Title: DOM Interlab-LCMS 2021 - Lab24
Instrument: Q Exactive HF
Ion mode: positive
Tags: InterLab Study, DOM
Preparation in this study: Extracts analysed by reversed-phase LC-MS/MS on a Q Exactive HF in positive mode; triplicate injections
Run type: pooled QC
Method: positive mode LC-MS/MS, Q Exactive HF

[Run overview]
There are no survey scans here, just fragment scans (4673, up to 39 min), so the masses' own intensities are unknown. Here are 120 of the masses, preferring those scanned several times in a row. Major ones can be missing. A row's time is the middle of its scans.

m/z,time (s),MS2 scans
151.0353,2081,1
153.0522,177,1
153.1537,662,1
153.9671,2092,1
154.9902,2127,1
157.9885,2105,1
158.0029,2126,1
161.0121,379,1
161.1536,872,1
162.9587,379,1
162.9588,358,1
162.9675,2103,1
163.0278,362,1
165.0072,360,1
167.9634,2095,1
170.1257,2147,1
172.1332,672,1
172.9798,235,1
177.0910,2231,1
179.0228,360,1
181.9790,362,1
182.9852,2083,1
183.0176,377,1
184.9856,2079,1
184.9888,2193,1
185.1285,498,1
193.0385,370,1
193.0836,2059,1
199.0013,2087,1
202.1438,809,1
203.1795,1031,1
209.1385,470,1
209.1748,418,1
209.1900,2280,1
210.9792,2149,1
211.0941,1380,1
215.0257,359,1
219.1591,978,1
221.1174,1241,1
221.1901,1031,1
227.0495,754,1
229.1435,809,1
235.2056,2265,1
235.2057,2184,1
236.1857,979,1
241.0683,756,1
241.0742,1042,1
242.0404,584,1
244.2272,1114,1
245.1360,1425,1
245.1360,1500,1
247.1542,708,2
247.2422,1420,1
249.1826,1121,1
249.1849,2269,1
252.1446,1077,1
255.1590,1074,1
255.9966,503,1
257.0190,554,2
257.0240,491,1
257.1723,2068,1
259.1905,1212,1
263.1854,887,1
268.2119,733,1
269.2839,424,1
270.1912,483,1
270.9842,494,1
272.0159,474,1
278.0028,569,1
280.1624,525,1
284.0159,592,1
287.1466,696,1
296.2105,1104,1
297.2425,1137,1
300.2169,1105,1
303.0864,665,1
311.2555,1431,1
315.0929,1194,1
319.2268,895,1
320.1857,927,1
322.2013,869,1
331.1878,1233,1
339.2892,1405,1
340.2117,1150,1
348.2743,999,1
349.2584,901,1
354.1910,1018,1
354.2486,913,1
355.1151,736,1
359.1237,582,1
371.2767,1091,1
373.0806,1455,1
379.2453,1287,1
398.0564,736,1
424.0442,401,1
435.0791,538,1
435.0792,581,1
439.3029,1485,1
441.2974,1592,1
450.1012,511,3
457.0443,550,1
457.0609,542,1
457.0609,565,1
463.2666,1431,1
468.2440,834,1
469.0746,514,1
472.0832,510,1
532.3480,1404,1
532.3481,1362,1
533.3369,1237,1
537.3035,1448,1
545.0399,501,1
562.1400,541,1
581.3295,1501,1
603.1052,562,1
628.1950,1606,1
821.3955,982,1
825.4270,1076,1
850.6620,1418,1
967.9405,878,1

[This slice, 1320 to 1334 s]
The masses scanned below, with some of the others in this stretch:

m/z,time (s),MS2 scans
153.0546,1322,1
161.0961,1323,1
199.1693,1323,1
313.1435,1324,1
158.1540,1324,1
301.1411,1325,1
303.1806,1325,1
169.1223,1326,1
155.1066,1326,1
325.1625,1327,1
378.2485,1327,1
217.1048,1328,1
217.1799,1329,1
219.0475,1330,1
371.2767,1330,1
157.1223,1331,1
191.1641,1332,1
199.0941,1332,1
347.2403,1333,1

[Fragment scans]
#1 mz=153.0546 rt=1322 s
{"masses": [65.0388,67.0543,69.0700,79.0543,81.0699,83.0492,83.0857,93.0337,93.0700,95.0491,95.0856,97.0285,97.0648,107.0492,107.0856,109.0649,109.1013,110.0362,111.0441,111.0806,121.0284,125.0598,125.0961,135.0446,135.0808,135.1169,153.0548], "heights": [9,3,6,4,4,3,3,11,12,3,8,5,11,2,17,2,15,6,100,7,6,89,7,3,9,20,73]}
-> Ion C8H9O3+, likely [M+H]+ of C8H8O3; structure open.
Peak formulas, by exact mass: 65.0388 = C5H5+; 69.0700 = C5H9+; 79.0543 = C6H7+; 93.0337 = C6H5O+; 97.0285 = C5H5O2+; 97.0648 = C6H9O+; 111.0441 = C6H7O2+; 121.0284 = C7H5O2+; 125.0598 = C7H9O2+; 153.0548 = C8H9O3+ (precursor)

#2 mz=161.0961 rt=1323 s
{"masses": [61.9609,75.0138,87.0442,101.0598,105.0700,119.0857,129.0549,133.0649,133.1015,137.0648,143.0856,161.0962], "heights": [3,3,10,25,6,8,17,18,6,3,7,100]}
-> Ion formula C11H13O+; adduct and structure open. This scan alone may not settle the call.

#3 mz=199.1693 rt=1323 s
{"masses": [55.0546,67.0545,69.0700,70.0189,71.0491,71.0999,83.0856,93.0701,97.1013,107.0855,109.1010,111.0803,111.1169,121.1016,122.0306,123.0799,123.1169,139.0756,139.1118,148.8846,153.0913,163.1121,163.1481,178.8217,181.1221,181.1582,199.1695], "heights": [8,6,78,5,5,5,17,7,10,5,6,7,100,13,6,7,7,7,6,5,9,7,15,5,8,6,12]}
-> Ion formula C12H23O2+; adduct and structure open.
Peak formulas, by exact mass: 55.0546 = C4H7+; 67.0545 = C5H7+; 69.0700 = C5H9+; 71.0491 = C4H7O+; 83.0856 = C6H11+; 93.0701 = C7H9+; 97.1013 = C7H13+; 107.0855 = C8H11+; 109.1010 = C8H13+; 111.0803 = C7H11O+; 111.1169 = C8H15+; 121.1016 = C9H13+; 123.1169 = C9H15+; 139.1118 = C9H15O+; 163.1481 = C12H19+; 181.1582 = C12H21O+; 199.1695 = C12H23O2+ (precursor)

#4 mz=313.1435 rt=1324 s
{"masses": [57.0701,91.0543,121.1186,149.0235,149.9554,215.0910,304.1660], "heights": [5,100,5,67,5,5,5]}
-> [M+H]+ of C19H20O4; probably Benzyl butyl phthalate, CCCCOC(=O)c1ccccc1C(=O)OCc1ccccc1 or a near isomer.
Peak formulas, by exact mass: 57.0701 = C4H9+; 91.0543 = C7H7+; 149.0235 = C8H5O3+

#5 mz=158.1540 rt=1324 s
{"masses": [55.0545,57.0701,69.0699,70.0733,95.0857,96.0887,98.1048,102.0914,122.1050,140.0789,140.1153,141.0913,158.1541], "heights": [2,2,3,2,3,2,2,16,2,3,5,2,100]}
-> Ion C9H20NO+, likely [M+H]+ of C9H19NO; structure open.
Peak formulas, by exact mass: 55.0545 = C4H7+; 57.0701 = C4H9+; 69.0699 = C5H9+; 95.0857 = C7H11+; 102.0914 = C5H12NO+; 158.1541 = C9H20NO+ (precursor)

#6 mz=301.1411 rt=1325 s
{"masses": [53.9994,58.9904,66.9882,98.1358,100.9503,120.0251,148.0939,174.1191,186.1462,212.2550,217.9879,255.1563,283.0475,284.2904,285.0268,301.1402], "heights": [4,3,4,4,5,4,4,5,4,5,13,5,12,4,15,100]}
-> Ion formula C16H22NaO4+; adduct and structure open. Another ion of the same compound would help confirm this.

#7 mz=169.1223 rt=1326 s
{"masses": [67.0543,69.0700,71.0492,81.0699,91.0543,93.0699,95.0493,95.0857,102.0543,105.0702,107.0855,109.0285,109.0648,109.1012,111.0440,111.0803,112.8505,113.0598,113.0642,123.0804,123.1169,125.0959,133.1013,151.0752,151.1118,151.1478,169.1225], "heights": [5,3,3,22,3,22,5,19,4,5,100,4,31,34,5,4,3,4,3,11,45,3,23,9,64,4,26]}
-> Ion C10H17O2+, likely [M+H]+ of C10H16O2; structure open.
Peak formulas, by exact mass: 67.0543 = C5H7+; 81.0699 = C6H9+; 93.0699 = C7H9+; 95.0493 = C6H7O+; 95.0857 = C7H11+; 105.0702 = C8H9+; 107.0855 = C8H11+; 109.0648 = C7H9O+; 109.1012 = C8H13+; 111.0440 = C6H7O2+; 113.0598 = C6H9O2+; 123.0804 = C8H11O+; 123.1169 = C9H15+; 133.1013 = C10H13+; 151.1118 = C10H15O+; 169.1225 = C10H17O2+ (precursor)

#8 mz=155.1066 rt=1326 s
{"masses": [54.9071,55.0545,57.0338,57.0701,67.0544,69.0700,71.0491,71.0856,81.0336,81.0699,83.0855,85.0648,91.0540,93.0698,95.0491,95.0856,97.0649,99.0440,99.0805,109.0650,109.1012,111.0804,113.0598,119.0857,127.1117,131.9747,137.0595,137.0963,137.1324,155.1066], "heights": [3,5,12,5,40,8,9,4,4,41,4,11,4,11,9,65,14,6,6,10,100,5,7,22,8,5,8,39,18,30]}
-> Ion C9H15O2+, likely [M+H]+ of C9H14O2; structure open.
Chance of each structure for C9H14O2 [M+H]+: 5-pent-1-enyloxolan-2-one, CCCC=CC1CCC(=O)O1: 18%; not listed: 82%
Peak formulas, by exact mass: 55.0545 = C4H7+; 57.0338 = C3H5O+; 57.0701 = C4H9+; 67.0544 = C5H7+; 69.0700 = C5H9+; 71.0491 = C4H7O+; 81.0699 = C6H9+; 83.0855 = C6H11+; 85.0648 = C5H9O+; 91.0540 = C7H7+; 93.0698 = C7H9+; 95.0491 = C6H7O+; 95.0856 = C7H11+; 97.0649 = C6H9O+; 99.0440 = C5H7O2+; 99.0805 = C6H11O+; 109.0650 = C7H9O+; 109.1012 = C8H13+; 111.0804 = C7H11O+; 113.0598 = C6H9O2+; 119.0857 = C9H11+; 127.1117 = C8H15O+; 137.0963 = C9H13O+; 155.1066 = C9H15O2+ (precursor)

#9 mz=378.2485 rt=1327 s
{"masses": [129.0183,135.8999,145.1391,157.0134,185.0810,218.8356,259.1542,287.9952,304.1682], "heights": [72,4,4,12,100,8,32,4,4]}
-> [M+NH4]+ of C18H32O7, probably Tributyl citrate, CCCCOC(=O)CC(O)(CC(=O)OCCCC)C(=O)OCCCC.
Chance of each structure for C18H32O7 [M+NH4]+: Tributyl citrate, CCCCOC(=O)CC(O)(CC(=O)OCCCC)C(=O)OCCCC: 77%; tris(2-methylpropyl) 2-hydroxypropane-1,2,3-tricarboxylate, CC(C)COC(=O)CC(O)(CC(=O)OCC(C)C)C(=O)OCC(C)C: 4%; not listed: 19%
Peak formulas, by exact mass: 129.0183 = C5H5O4+; 157.0134 = C6H5O5+; 185.0810 = C9H13O4+; 259.1542 = C13H23O5+

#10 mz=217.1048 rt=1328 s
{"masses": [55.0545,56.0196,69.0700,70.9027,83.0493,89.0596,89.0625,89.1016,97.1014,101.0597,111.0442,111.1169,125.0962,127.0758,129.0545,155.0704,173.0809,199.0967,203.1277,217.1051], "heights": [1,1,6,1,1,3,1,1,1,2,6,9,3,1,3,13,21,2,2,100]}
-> Ranked ion formulas (unconfirmed): C8H18NaO5+ 0.64. Top candidate: [M+Na]+ of C8H18O5. Under C8H18NaO5+: fragments: 129.0545 C6H9O3+, 127.0758 C7H11O2+, 125.0962 C8H13O+, 111.0442 C6H7O2+, 101.0597 C5H9O2+, 97.1014 C7H13+, 89.0596 C4H9O2+, 83.0493 C5H7O+, 69.0700 C5H9+.

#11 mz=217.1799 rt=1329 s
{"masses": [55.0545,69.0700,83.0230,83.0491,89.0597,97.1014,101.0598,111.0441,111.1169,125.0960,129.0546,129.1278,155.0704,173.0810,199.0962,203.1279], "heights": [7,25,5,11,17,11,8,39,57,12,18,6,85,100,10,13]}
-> Ion C12H25O3+, likely [M+H]+ of C12H24O3; structure open.

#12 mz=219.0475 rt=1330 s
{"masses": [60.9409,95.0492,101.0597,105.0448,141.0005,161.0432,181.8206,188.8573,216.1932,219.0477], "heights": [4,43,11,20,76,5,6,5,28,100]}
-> [M+H]+ of C12H10O2S; best candidate, uncertain: Diphenylsulfone, O=S(=O)(c1ccccc1)c1ccccc1. This spectrum alone may not be enough to confirm it.
Chance of each structure for C12H10O2S [M+H]+: Diphenylsulfone, O=S(=O)(c1ccccc1)c1ccccc1: 65%; not listed: 35%
Peak formulas, by exact mass: 95.0492 = C6H7O+; 141.0005 = C6H5O2S+; 219.0477 = C12H11O2S+ (precursor)

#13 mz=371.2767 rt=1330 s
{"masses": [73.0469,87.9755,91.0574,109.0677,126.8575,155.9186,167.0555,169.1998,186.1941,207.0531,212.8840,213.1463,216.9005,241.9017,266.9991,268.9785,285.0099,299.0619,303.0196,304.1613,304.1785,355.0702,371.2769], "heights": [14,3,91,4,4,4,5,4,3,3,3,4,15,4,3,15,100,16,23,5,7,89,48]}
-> Likely siloxane background ion.

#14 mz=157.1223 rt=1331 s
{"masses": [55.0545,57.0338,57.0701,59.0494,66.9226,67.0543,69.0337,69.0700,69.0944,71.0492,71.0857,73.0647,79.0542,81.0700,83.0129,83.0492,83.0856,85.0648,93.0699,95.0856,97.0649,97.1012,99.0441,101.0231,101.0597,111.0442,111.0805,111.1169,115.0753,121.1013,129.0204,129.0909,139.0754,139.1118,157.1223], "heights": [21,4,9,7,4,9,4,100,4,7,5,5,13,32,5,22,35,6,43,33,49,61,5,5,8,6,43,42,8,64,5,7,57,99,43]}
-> Ion C9H17O2+, likely [M+H]+ of C9H16O2; structure open.
Chance of each structure for C9H16O2 [M+H]+: Hept-trans-2-en-1-yl acetate, CCCCC=CCOC(C)=O: 3%; hex-2-en-1-yl propanoate, CCCC=CCOC(=O)CC: 3%; Delta-nonalactone, CCCCC1CCCC(=O)O1: 3%; Allyl hexanoate, C=CCOC(=O)CCCCC: 3%; not listed: 88%
Peak formulas, by exact mass: 55.0545 = C4H7+; 57.0338 = C3H5O+; 57.0701 = C4H9+; 59.0494 = C3H7O+; 67.0543 = C5H7+; 69.0337 = C4H5O+; 69.0700 = C5H9+; 71.0492 = C4H7O+; 71.0857 = C5H11+; 73.0647 = C4H9O+; 79.0542 = C6H7+; 81.0700 = C6H9+; 83.0492 = C5H7O+; 83.0856 = C6H11+; 85.0648 = C5H9O+; 93.0699 = C7H9+; 95.0856 = C7H11+; 97.0649 = C6H9O+; 97.1012 = C7H13+; 99.0441 = C5H7O2+; 101.0597 = C5H9O2+; 111.0805 = C7H11O+; 111.1169 = C8H15+; 115.0753 = C6H11O2+; 121.1013 = C9H13+; 129.0909 = C7H13O2+; 139.1118 = C9H15O+; 157.1223 = C9H17O2+ (precursor)

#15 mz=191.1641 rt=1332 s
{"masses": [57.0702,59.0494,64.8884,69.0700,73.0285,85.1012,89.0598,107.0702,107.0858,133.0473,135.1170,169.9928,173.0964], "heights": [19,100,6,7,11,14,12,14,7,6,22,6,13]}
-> Ion C10H23O3+, likely [M+H]+ of C10H22O3; structure open. Likely class: Organooxygen compounds.
Peak formulas, by exact mass: 57.0702 = C4H9+; 59.0494 = C3H7O+; 69.0700 = C5H9+; 73.0285 = C3H5O2+; 85.1012 = C6H13+; 89.0598 = C4H9O2+; 107.0702 = C4H11O3+; 107.0858 = C8H11+

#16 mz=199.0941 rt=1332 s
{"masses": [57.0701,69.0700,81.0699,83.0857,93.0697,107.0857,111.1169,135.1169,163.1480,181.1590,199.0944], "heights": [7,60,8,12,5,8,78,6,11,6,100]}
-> Ion formula probably C8H16NaO4+.
Peak formulas, by exact mass: 57.0701 = C4H9+; 69.0700 = C5H9+; 81.0699 = C6H9+; 83.0857 = C6H11+; 93.0697 = C7H9+; 107.0857 = C8H11+; 199.0944 = C8H16NaO4+ (precursor)

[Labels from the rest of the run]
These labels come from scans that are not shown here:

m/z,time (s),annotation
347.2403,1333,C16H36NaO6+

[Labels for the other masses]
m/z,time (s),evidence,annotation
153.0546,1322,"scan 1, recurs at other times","probably C8H8O3 [M+H]+ (perhaps background, or a peak's tail)"
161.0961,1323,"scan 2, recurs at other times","probably C11H13O+ (perhaps background, or a peak's tail)"
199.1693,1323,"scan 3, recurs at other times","C12H23O2+ (perhaps background, or a peak's tail)"
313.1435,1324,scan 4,"likely Benzyl butyl phthalate or an isomer, C19H20O4 [M+H]+, usually a lab contaminant"
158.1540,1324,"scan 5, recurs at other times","probably C9H19NO [M+H]+ (perhaps background, or a peak's tail)"
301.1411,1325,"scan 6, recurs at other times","probably C16H22NaO4+ (perhaps background, or a peak's tail)"
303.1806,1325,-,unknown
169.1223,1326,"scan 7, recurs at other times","probably C10H16O2 [M+H]+ (perhaps background, or a peak's tail)"
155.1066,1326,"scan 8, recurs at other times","probably C9H14O2 [M+H]+ (perhaps background, or a peak's tail)"
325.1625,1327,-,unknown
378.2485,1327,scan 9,"likely Tributyl citrate, C18H32O7 [M+NH4]+, usually a lab contaminant"
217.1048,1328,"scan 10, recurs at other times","unknown (perhaps background, or a peak's tail)"
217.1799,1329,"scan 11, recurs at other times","probably C12H24O3 [M+H]+ (perhaps background, or a peak's tail)"
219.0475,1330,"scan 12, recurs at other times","tentatively Diphenylsulfone, C12H10O2S [M+H]+, usually a lab contaminant (perhaps background, or a peak's tail)"
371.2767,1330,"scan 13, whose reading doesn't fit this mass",unknown
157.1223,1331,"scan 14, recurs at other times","probably C9H16O2 [M+H]+ (perhaps background, or a peak's tail)"
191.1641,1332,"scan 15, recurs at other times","probably C10H22O3 [M+H]+ (perhaps background, or a peak's tail)"
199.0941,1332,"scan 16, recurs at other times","tentatively C8H16NaO4+ (perhaps background, or a peak's tail)"